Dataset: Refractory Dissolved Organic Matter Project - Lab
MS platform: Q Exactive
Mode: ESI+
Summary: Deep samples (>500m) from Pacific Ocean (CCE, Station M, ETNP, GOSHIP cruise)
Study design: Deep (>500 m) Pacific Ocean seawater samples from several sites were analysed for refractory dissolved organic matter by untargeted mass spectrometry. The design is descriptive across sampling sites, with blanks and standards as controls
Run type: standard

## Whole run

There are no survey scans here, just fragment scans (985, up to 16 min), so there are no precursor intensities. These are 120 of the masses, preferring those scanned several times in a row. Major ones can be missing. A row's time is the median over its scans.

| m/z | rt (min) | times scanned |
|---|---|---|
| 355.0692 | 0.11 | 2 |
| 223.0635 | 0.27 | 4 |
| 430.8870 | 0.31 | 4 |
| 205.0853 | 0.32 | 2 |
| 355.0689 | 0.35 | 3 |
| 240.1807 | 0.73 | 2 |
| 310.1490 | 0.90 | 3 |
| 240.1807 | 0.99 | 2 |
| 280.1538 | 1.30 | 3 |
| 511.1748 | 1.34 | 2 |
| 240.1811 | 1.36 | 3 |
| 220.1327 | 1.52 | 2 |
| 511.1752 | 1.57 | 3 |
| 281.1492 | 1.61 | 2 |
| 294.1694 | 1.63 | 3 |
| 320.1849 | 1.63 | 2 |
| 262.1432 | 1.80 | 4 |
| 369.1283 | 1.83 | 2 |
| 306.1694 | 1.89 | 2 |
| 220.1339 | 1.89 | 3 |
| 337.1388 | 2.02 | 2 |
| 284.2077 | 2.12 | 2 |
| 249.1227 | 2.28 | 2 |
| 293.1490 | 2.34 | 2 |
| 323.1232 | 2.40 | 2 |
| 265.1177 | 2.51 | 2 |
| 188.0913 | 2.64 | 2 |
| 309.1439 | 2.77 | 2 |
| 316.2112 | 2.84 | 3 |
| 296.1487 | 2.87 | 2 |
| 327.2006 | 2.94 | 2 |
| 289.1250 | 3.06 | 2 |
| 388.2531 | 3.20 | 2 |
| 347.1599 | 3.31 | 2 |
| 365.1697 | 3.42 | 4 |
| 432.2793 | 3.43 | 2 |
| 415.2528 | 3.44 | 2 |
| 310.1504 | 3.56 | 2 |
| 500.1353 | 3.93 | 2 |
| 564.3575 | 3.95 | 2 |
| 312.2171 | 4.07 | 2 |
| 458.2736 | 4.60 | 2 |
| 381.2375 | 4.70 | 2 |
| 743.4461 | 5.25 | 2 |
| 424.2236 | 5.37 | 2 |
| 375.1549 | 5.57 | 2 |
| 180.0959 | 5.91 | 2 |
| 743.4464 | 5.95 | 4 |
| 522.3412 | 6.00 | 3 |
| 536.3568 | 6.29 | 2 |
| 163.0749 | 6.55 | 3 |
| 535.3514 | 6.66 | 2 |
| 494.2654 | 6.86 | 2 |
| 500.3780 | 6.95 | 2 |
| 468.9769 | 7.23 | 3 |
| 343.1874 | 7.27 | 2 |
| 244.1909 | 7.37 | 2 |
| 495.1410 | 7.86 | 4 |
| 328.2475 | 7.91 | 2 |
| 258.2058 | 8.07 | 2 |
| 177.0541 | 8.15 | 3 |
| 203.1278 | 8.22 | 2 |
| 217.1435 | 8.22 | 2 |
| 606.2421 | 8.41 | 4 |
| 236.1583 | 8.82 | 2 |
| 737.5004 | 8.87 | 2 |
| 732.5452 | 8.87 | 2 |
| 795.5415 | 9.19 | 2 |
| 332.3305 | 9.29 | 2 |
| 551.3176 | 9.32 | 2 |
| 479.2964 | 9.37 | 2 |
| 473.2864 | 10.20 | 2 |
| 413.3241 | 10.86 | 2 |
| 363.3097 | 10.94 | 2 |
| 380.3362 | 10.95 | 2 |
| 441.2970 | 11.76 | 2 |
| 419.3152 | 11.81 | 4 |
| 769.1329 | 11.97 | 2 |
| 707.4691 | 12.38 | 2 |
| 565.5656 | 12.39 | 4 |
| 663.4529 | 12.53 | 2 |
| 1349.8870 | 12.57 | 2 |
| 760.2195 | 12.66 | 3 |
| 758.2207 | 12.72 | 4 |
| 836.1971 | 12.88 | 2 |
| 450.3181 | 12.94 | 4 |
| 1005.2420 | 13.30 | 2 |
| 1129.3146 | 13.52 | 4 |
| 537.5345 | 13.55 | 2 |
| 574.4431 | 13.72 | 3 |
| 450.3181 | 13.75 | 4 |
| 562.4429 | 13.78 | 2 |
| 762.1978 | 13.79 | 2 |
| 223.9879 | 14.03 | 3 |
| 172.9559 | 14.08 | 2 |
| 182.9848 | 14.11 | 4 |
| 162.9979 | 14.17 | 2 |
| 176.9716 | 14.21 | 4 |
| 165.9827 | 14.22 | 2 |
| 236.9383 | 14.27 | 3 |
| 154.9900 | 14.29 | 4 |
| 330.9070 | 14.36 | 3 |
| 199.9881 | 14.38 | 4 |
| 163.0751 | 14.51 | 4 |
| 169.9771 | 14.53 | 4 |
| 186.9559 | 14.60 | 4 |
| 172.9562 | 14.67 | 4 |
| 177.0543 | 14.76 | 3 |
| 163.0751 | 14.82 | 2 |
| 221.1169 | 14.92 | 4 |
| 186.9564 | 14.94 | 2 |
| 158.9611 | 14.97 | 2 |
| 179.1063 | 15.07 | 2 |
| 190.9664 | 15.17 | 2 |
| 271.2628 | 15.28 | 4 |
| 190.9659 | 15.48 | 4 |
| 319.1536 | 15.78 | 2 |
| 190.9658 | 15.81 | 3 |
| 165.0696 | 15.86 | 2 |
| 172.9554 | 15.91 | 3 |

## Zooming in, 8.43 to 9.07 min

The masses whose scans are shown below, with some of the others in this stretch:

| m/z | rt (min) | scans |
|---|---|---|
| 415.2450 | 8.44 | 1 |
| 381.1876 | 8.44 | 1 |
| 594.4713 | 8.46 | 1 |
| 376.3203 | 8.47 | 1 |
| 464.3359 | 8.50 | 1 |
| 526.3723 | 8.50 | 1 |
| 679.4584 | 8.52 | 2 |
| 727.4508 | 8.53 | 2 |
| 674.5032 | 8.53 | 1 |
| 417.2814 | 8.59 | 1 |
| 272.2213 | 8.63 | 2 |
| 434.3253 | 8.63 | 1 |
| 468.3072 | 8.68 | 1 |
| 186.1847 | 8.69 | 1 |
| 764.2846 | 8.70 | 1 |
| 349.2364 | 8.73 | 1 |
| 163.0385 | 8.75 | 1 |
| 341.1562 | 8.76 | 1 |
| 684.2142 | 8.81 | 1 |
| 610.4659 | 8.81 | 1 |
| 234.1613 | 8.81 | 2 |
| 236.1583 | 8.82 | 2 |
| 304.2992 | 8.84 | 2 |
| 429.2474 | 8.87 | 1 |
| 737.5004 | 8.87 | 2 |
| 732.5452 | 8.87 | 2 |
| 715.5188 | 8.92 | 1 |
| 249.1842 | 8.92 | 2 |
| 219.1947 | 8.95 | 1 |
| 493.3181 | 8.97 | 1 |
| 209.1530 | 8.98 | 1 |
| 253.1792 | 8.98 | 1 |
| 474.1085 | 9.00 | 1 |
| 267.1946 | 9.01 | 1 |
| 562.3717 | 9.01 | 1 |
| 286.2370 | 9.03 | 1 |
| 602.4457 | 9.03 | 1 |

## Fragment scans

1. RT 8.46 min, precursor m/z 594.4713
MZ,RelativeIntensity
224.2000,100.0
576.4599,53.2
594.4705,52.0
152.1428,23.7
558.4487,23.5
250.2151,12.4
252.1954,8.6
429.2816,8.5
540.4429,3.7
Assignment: Ion formula C35H64NO6+; adduct and structure open. Confidence 0.99.
Fragment ions:
- 152.1428 C10H18N+
- 224.2000 C14H26NO+
- 250.2151 C16H28NO+
- 252.1954 C15H26NO2+
- 558.4487 C35H60NO4+ loss of 2 H2O
- 576.4599 C35H62NO5+ loss of H2O
- 594.4705 C35H64NO6+ precursor

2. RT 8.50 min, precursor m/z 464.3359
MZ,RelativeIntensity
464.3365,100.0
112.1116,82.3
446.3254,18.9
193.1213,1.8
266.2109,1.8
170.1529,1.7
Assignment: Likely formula C27H45NO5 ([M+H]+, ion C27H46NO5+). Confidence 0.87. Likely class: Steroids and steroid derivatives.
Fragment ions:
- 112.1116 C7H14N+
- 446.3254 C27H44NO4+ loss of H2O
- 464.3365 C27H46NO5+ precursor
Possible structures for C27H45NO5 [M+H]+ (probability):
- 36% CC1CCC2N(C1)CC1C(C(O)CC3(O)C1CC1C3CC(O)C3CC(O)CCC31C)C2(C)O
- 64% other

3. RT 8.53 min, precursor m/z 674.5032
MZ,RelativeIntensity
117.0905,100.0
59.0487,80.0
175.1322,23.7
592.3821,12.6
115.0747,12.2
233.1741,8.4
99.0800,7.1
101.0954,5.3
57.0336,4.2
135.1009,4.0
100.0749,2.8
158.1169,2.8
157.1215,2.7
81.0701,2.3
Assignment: C33H68O12, seen as [M+NH4]+; assigned to PPG (11), CC(O)COC(C)COC(C)COC(C)COC(C)COC(C)COC(C)COC(C)COC(C)COC(C)COC(C)CO. Confidence 0.91. Likely class: Organooxygen compounds.
Fragment ions:
- 57.0336 C3H5O+
- 59.0487 C3H7O+
- 99.0800 C6H11O+
- 101.0954 C6H13O+
- 115.0747 C6H11O2+
- 117.0905 C6H13O2+
- 175.1322 C9H19O3+
- 233.1741 C12H25O4+
Possible structures for C33H68O12 [M+NH4]+ (probability):
- 91% PPG (11), CC(O)COC(C)COC(C)COC(C)COC(C)COC(C)COC(C)COC(C)COC(C)COC(C)COC(C)CO
- 9% other

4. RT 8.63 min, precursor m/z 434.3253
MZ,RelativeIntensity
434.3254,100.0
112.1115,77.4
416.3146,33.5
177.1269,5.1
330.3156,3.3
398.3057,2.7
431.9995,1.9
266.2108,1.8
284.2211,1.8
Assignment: Ion formula C26H44NO4+; adduct and structure open. Confidence 1.00. Likely class: Steroids and steroid derivatives.
Fragment ions:
- 112.1115 C7H14N+
- 177.1269 C12H17O+
- 416.3146 C26H42NO3+ loss of H2O
- 434.3254 C26H44NO4+ precursor

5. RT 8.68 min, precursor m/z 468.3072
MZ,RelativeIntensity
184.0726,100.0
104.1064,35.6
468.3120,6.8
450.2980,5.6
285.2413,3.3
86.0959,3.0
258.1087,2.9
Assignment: lysophosphatidylcholine; LPC 14:0; C22H46NO7P; [M+H]+.
Fragment ions:
- 104.1064 C5H14NO+
- 184.0726 C5H15NO4P+
- 468.3120 C22H47NO7P+ precursor

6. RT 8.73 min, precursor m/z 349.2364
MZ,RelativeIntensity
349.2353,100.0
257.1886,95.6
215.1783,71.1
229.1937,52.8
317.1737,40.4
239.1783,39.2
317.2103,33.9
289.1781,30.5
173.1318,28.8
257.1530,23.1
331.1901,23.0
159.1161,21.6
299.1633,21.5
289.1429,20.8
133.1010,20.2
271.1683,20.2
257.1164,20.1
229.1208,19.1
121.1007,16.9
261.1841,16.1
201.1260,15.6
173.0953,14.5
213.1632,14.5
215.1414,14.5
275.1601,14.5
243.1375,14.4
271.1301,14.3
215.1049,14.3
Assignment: Ion formula C21H33O4+; adduct and structure open. Confidence 1.00.
Fragment ions:
- 121.1007 C9H13+
- 133.1010 C10H13+
- 159.1161 C12H15+
- 173.0953 C12H13O+
- 173.1318 C13H17+
- 201.1260 C14H17O+
- 213.1632 C16H21+
- 215.1414 C15H19O+
- 215.1783 C16H23+
- 229.1937 C17H25+
- 239.1783 C18H23+
- 257.1886 C18H25O+ loss of C3H8O3
- 261.1841 C17H25O2+ loss of C4H8O2
- 271.1683 C18H23O2+
- 289.1781 C18H25O3+ loss of C3H8O
- 317.2103 C20H29O3+ loss of CH4O
- 349.2353 C21H33O4+ precursor

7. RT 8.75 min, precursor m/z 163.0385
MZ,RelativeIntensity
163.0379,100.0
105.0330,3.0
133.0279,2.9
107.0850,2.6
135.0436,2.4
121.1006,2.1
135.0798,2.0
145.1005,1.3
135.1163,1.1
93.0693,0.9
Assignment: Ion formula C9H7O3+; adduct and structure open.

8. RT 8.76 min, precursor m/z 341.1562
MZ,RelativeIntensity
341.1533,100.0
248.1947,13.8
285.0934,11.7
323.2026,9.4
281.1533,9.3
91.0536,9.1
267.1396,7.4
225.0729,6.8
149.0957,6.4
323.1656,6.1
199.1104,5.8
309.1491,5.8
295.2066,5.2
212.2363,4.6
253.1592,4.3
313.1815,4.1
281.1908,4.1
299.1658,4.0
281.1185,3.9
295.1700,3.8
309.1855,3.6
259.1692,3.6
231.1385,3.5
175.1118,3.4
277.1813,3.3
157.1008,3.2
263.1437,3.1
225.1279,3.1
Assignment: Losses from the precursor: C4H8 to 285.0934. By mass alone: 157.1008 C12H13+, 149.0957 C10H13O+, 91.0536 C7H7+. Possible markers: 91.0536 (benzyl or tropylium). Formula: undetermined. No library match.

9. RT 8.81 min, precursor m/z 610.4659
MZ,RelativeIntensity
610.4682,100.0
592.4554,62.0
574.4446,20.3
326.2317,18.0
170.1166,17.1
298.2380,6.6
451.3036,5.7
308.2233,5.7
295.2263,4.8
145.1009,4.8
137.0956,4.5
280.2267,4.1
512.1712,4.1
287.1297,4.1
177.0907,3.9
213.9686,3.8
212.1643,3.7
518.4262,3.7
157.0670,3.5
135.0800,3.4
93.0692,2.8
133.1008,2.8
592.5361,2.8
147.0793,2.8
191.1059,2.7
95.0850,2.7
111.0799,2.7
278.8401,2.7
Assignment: Ion formula C35H64NO7+; adduct and structure open. Confidence 0.96.
Fragment ions:
- 93.0692 C7H9+
- 95.0850 C7H11+
- 111.0799 C7H11O+
- 133.1008 C10H13+
- 135.0800 C9H11O+
- 137.0956 C9H13O+
- 145.1009 C11H13+
- 147.0793 C10H11O+
- 170.1166 C9H16NO2+
- 177.0907 C11H13O2+
- 191.1059 C12H15O2+
- 212.1643 C12H22NO2+
- 280.2267 C17H30NO2+
- 295.2263 C18H31O3+
- 326.2317 C18H32NO4+
- 451.3036 C26H43O6+
- 574.4446 C35H60NO5+ loss of 2 H2O
- 592.4554 C35H62NO6+ loss of H2O
- 610.4682 C35H64NO7+ precursor

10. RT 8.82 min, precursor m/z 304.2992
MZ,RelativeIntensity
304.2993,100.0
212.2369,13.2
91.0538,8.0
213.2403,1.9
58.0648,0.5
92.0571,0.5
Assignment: [M]+ of C21H38N: Benzododecinium, CCCCCCCCCCCC[N+](C)(C)Cc1ccccc1, or an isomer much like it. Confidence 0.93. Likely class: Benzene and substituted derivatives.
Fragment ions:
- 58.0648 C3H8N+
- 91.0538 C7H7+
- 212.2369 C14H30N+ loss of C7H8
- 304.2993 C21H38N+ precursor

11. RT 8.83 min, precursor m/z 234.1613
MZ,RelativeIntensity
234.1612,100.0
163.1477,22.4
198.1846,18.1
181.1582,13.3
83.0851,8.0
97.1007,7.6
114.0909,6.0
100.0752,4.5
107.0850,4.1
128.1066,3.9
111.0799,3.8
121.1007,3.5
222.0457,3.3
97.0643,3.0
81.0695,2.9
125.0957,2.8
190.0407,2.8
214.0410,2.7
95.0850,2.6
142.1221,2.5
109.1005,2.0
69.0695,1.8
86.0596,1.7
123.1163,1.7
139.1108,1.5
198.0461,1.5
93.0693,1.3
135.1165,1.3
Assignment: Best ion formula, uncertain: C12H25ClNO+. Confidence 0.79.
Fragment ions:
- 69.0695 C5H9+
- 81.0695 C6H9+
- 83.0851 C6H11+
- 86.0596 C4H8NO+
- 93.0693 C7H9+
- 95.0850 C7H11+
- 97.0643 C6H9O+
- 97.1007 C7H13+
- 100.0752 C5H10NO+
- 107.0850 C8H11+
- 109.1005 C8H13+
- 111.0799 C7H11O+
- 114.0909 C6H12NO+
- 121.1007 C9H13+
- 123.1163 C9H15+
- 125.0957 C8H13O+
- 128.1066 C7H14NO+
- 142.1221 C8H16NO+ loss of C4H9Cl
- 198.1846 C12H24NO+ loss of HCl
- 234.1612 C12H25ClNO+ precursor

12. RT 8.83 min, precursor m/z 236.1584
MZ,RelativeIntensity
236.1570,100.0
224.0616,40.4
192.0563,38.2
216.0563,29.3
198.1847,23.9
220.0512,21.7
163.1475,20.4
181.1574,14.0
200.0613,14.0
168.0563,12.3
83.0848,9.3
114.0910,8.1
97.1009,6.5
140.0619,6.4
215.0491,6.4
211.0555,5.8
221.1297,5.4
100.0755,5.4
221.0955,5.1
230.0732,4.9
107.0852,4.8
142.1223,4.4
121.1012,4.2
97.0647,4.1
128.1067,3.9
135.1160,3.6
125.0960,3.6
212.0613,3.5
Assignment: Best ion formula, uncertain: C12H25ClNO+. The selected precursor is its M+2 isotope peak.

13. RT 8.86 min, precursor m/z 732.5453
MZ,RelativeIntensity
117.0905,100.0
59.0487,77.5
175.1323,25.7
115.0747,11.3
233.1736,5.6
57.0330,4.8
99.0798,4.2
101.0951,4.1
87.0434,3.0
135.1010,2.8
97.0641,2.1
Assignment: C36H74O13, seen as [M+NH4]+; assigned to PPG (12), CC(O)COC(C)COC(C)COC(C)COC(C)COC(C)COC(C)COC(C)COC(C)COC(C)COC(C)COC(C)CO. Confidence 0.94. Likely class: Organooxygen compounds.
Fragment ions:
- 57.0330 C3H5O+
- 59.0487 C3H7O+
- 99.0798 C6H11O+
- 101.0951 C6H13O+
- 115.0747 C6H11O2+
- 117.0905 C6H13O2+
- 175.1323 C9H19O3+
- 233.1736 C12H25O4+
Possible structures for C36H74O13 [M+NH4]+ (probability):
- 94% PPG (12), CC(O)COC(C)COC(C)COC(C)COC(C)COC(C)COC(C)COC(C)COC(C)COC(C)COC(C)COC(C)CO
- 6% other

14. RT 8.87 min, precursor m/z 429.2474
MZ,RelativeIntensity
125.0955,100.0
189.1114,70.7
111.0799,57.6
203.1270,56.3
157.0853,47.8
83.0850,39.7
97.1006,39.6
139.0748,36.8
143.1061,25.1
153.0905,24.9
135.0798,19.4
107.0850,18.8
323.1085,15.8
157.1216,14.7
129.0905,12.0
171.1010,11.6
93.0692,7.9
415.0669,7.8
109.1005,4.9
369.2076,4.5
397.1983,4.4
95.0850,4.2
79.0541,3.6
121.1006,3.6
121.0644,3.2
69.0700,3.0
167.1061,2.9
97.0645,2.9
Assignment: Likely formula C22H36O8 ([M+H]+, ion C22H37O8+). Confidence 0.82.
Fragment ions:
- 83.0850 C6H11+
- 93.0692 C7H9+
- 95.0850 C7H11+
- 97.1006 C7H13+
- 107.0850 C8H11+
- 109.1005 C8H13+
- 111.0799 C7H11O+
- 125.0955 C8H13O+
- 129.0905 C7H13O2+
- 135.0798 C9H11O+
- 139.0748 C8H11O2+
- 143.1061 C8H15O2+
- 153.0905 C9H13O2+
- 157.0853 C8H13O3+
- 157.1216 C9H17O2+
- 171.1010 C9H15O3+
- 189.1114 C9H17O4+
- 203.1270 C10H19O4+

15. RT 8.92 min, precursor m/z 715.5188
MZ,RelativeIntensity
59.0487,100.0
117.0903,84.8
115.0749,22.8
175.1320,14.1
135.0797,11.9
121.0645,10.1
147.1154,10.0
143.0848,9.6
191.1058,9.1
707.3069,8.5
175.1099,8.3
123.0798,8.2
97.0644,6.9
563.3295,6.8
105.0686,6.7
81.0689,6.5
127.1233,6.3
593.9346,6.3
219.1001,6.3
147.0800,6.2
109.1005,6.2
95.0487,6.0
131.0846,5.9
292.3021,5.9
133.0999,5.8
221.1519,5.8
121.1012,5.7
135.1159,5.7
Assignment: Appears at about the same time as scan 13, and the two masses fit one molecule, C36H74O13, as [M+NH4]+ there and [M+H]+ here. [M+H]+ of C36H74O13, probably PPG (12), CC(O)COC(C)COC(C)COC(C)COC(C)COC(C)COC(C)COC(C)COC(C)COC(C)COC(C)COC(C)CO. Confidence 0.83. Likely class: Organooxygen compounds.
Fragment ions:
- 59.0487 C3H7O+
- 81.0689 C6H9+
- 95.0487 C6H7O+
- 97.0644 C6H9O+
- 105.0686 C8H9+
- 109.1005 C8H13+
- 115.0749 C6H11O2+
- 117.0903 C6H13O2+
- 121.0645 C8H9O+
- 121.1012 C9H13+
- 123.0798 C8H11O+
- 131.0846 C10H11+
- 133.0999 C10H13+
- 135.0797 C9H11O+
- 135.1159 C10H15+
- 143.0848 C11H11+
- 147.0800 C10H11O+
- 147.1154 C11H15+
- 175.1320 C9H19O3+
- 191.1058 C12H15O2+
- 219.1001 C13H15O3+
- 221.1519 C14H21O2+
Possible structures for C36H74O13 [M+H]+ (probability):
- 83% PPG (12), CC(O)COC(C)COC(C)COC(C)COC(C)COC(C)COC(C)COC(C)COC(C)COC(C)COC(C)COC(C)CO
- 17% other

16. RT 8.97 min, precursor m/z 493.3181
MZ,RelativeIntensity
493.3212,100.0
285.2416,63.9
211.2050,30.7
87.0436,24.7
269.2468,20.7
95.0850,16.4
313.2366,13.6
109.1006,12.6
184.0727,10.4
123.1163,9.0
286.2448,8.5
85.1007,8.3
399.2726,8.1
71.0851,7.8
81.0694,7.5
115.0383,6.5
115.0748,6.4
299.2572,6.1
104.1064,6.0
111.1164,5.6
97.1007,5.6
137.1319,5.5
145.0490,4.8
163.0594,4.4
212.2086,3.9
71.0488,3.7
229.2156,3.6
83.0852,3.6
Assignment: Tentative formulas, best first: C25H49O7S+ 0.75; C27H46N2O4P+ 0.23. The first would be C25H48O7S as [M+H]+. If C25H49O7S+: peaks explained: 399.2726 C22H39O6+, 313.2366 C18H33O4+, 299.2572 C18H35O3+, 285.2416 C17H33O3+, 269.2468 C17H33O2+, 229.2156 C14H29O2+, 211.2050 C14H27O+, 163.0594 C6H11O5+, 145.0490 C6H9O4+, 137.1319 C10H17+, 123.1163 C9H15+, 115.0748 C6H11O2+, 115.0383 C5H7O3+, 111.1164 C8H15+, 109.1006 C8H13+, 97.1007 C7H13+, 95.0850 C7H11+, 87.0436 C4H7O2+, 85.1007 C6H13+, 83.0852 C6H11+, 81.0694 C6H9+, 71.0851 C5H11+, 71.0488 C4H7O+. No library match.

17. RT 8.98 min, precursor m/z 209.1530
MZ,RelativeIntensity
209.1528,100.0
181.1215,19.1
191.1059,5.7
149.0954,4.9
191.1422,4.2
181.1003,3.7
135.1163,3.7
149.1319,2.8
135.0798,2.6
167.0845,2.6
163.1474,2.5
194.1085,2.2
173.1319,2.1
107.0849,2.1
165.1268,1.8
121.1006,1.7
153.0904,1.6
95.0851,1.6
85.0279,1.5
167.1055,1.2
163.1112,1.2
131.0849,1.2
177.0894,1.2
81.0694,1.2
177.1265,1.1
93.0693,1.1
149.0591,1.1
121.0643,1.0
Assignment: Ion formula C13H21O2+; adduct and structure open. Confidence 0.99.
Fragment ions:
- 81.0694 C6H9+
- 85.0279 C4H5O2+
- 93.0693 C7H9+
- 95.0851 C7H11+
- 107.0849 C8H11+
- 121.0643 C8H9O+ loss of C5H12O
- 121.1006 C9H13+ loss of C4H8O2
- 131.0849 C10H11+
- 135.0798 C9H11O+ loss of C4H10O
- 135.1163 C10H15+ loss of C3H6O2
- 149.0954 C10H13O+ loss of C3H8O
- 149.1319 C11H17+ loss of C2H4O2
- 153.0904 C9H13O2+ loss of C4H8
- 163.1112 C11H15O+ loss of C2H6O
- 163.1474 C12H19+ loss of CH2O2
- 165.1268 C11H17O+ loss of C2H4O
- 167.1055 C10H15O2+ loss of C3H6
- 173.1319 C13H17+ loss of 2 H2O
- 177.1265 C12H17O+ loss of CH4O
- 181.1215 C11H17O2+ loss of C2H4
- 191.1422 C13H19O+ loss of H2O
- 209.1528 C13H21O2+ precursor

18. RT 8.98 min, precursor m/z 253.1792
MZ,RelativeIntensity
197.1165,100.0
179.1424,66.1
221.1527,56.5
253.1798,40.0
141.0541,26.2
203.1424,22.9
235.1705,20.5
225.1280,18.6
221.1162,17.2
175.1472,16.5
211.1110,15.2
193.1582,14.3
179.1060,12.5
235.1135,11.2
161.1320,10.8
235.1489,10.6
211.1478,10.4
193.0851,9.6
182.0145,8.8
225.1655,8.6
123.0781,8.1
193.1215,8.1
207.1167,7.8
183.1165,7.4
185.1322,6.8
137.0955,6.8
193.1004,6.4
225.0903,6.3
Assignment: Likely formula C15H24O3 ([M+H]+, ion C15H25O3+). Confidence 0.94.
Fragment ions:
- 137.0955 C9H13O+
- 141.0541 C7H9O3+
- 161.1320 C12H17+ loss of C3H8O3
- 175.1472 C13H19+ loss of C2H6O3
- 179.1060 C11H15O2+ loss of C4H10O
- 179.1424 C12H19O+ loss of C3H6O2
- 183.1165 C14H15+
- 185.1322 C14H17+
- 193.1215 C12H17O2+ loss of C3H8O
- 193.1582 C13H21O+ loss of C2H4O2
- 197.1165 C11H17O3+ loss of C4H8
- 203.1424 C14H19O+
- 221.1527 C14H21O2+ loss of CH4O
- 253.1798 C15H25O3+ precursor

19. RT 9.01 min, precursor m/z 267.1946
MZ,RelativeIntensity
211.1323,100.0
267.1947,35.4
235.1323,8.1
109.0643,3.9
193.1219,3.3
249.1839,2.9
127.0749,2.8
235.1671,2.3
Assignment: Ion formula C16H27O3+; adduct and structure open. Confidence 1.00.
Fragment ions:
- 211.1323 C12H19O3+ loss of C4H8
- 267.1947 C16H27O3+ precursor

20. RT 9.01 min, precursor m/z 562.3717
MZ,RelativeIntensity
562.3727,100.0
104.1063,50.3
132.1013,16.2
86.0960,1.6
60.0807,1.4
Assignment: [M+H]+ of C32H51NO7; a weak lead is LDGCC 22:6, CCC=CCC=CCC=CCC=CCC=CCC=CCCC(=O)OCC(O)COC(OCC[N+](C)(C)C)C(=O)[O-] or something close to it. Confidence 0.66.
Fragment ions:
- 104.1063 C5H14NO+
- 132.1013 C6H14NO2+
- 562.3727 C32H52NO7+ precursor

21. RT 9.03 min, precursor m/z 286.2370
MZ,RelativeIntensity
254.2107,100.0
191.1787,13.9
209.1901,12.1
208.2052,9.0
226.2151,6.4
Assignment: Ion formula C16H32NO3+; adduct and structure open. Confidence 0.99.
Fragment ions:
- 191.1787 C14H23+
- 208.2052 C14H26N+ loss of C2H6O3
- 209.1901 C14H25O+ loss of C2H7NO2
- 226.2151 C14H28NO+ loss of C2H4O2
- 254.2107 C15H28NO2+ loss of CH4O

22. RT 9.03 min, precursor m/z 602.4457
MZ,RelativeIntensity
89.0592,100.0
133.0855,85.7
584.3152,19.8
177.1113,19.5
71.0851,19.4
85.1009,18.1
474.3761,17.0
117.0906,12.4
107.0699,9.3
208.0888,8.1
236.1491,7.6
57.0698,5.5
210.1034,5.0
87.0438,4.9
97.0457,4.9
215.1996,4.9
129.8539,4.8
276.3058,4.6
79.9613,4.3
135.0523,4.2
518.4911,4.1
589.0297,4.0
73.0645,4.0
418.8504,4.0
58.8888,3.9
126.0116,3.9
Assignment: Tentatively CCCCCCCCCOCCOCCOCCOCCOCCOCCOCCOCCOCCOCCO (C29H60O11, [M+NH4]+). Confidence 0.57. Likely class: Organooxygen compounds.
Fragment ions:
- 57.0698 C4H9+
- 71.0851 C5H11+
- 73.0645 C4H9O+
- 85.1009 C6H13+
- 87.0438 C4H7O2+
- 89.0592 C4H9O2+
- 107.0699 C4H11O3+
- 117.0906 C6H13O2+
- 133.0855 C6H13O3+
- 177.1113 C8H17O4+
- 215.1996 C13H27O2+
- 236.1491 C10H22NO5+
- 474.3761 C26H52NO6+
Possible structures for C29H60O11 [M+NH4]+ (probability):
- 57% CCCCCCCCCOCCOCCOCCOCCOCCOCCOCCOCCOCCOCCO
- 43% other

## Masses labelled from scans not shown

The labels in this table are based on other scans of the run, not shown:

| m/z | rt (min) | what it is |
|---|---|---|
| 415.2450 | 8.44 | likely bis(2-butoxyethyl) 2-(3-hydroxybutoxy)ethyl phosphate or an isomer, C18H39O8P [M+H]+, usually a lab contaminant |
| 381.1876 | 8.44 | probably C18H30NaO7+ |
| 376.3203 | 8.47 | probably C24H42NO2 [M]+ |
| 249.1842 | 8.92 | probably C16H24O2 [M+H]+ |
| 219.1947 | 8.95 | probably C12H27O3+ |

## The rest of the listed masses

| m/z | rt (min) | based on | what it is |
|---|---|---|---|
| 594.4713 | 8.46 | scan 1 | C35H64NO6+ |
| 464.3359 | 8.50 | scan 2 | probably C27H45NO5 [M+H]+ |
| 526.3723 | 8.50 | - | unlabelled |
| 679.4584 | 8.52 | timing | probably [M+Na]+ of the molecule that gives 674.5032 (PPG (11)), usually a lab contaminant |
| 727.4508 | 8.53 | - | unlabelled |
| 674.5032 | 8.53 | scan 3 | PPG (11), C33H68O12 [M+NH4]+, usually a lab contaminant |
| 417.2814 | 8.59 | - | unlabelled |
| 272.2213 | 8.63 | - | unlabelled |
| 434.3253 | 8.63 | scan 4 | C26H44NO4+ |
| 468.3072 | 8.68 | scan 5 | LPC 14:0, C22H46NO7P [M+H]+ |
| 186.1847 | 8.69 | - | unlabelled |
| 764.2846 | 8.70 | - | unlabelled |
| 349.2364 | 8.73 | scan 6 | C21H33O4+ |
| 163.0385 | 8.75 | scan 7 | probably C9H7O3+ |
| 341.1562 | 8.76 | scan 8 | unlabelled |
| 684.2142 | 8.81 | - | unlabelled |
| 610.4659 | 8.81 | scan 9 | C35H64NO7+ |
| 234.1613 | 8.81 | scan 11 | tentatively C12H25ClNO+ |
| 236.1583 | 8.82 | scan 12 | perhaps an isotope peak of C12H25ClNO+ |
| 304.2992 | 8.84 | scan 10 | Benzododecinium or an isomer, C21H38N [M]+, usually a lab contaminant |
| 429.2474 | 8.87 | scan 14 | probably C22H36O8 [M+H]+ |
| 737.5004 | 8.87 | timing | probably [M+Na]+ of the molecule that gives 715.5188 (likely PPG (12)), usually a lab contaminant |
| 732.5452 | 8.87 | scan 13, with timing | probably [M+NH4]+ of the molecule that gives 715.5188 (likely PPG (12)), usually a lab contaminant |
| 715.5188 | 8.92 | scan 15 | likely PPG (12), C36H74O13 [M+H]+, usually a lab contaminant |
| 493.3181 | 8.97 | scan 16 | unlabelled |
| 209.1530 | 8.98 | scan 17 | C13H21O2+ |
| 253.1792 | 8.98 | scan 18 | probably C15H24O3 [M+H]+ |
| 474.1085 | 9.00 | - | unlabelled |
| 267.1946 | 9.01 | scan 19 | C16H27O3+ |
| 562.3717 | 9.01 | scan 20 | tentatively LDGCC 22:6 or an isomer, C32H51NO7 [M+H]+ |
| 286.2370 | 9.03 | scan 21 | C16H32NO3+ |
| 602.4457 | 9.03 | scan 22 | tentatively CCCCCCCCCOCCOCCOCCOCCOCCOCCOCCOCCOCCOCCO, C29H60O11 [M+NH4]+, usually a lab contaminant |

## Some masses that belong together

- At 8.53 min, 2 masses probably come from one molecule, PPG (11) (C33H68O12), usually a lab contaminant: 674.5032 [M+NH4]+ and 679.4584 [M+Na]+.
- At 8.92 min, 3 masses probably come from one molecule, likely PPG (12) (C36H74O13), usually a lab contaminant: 715.5188 [M+H]+, 737.5004 [M+Na]+ and 732.5452 [M+NH4]+.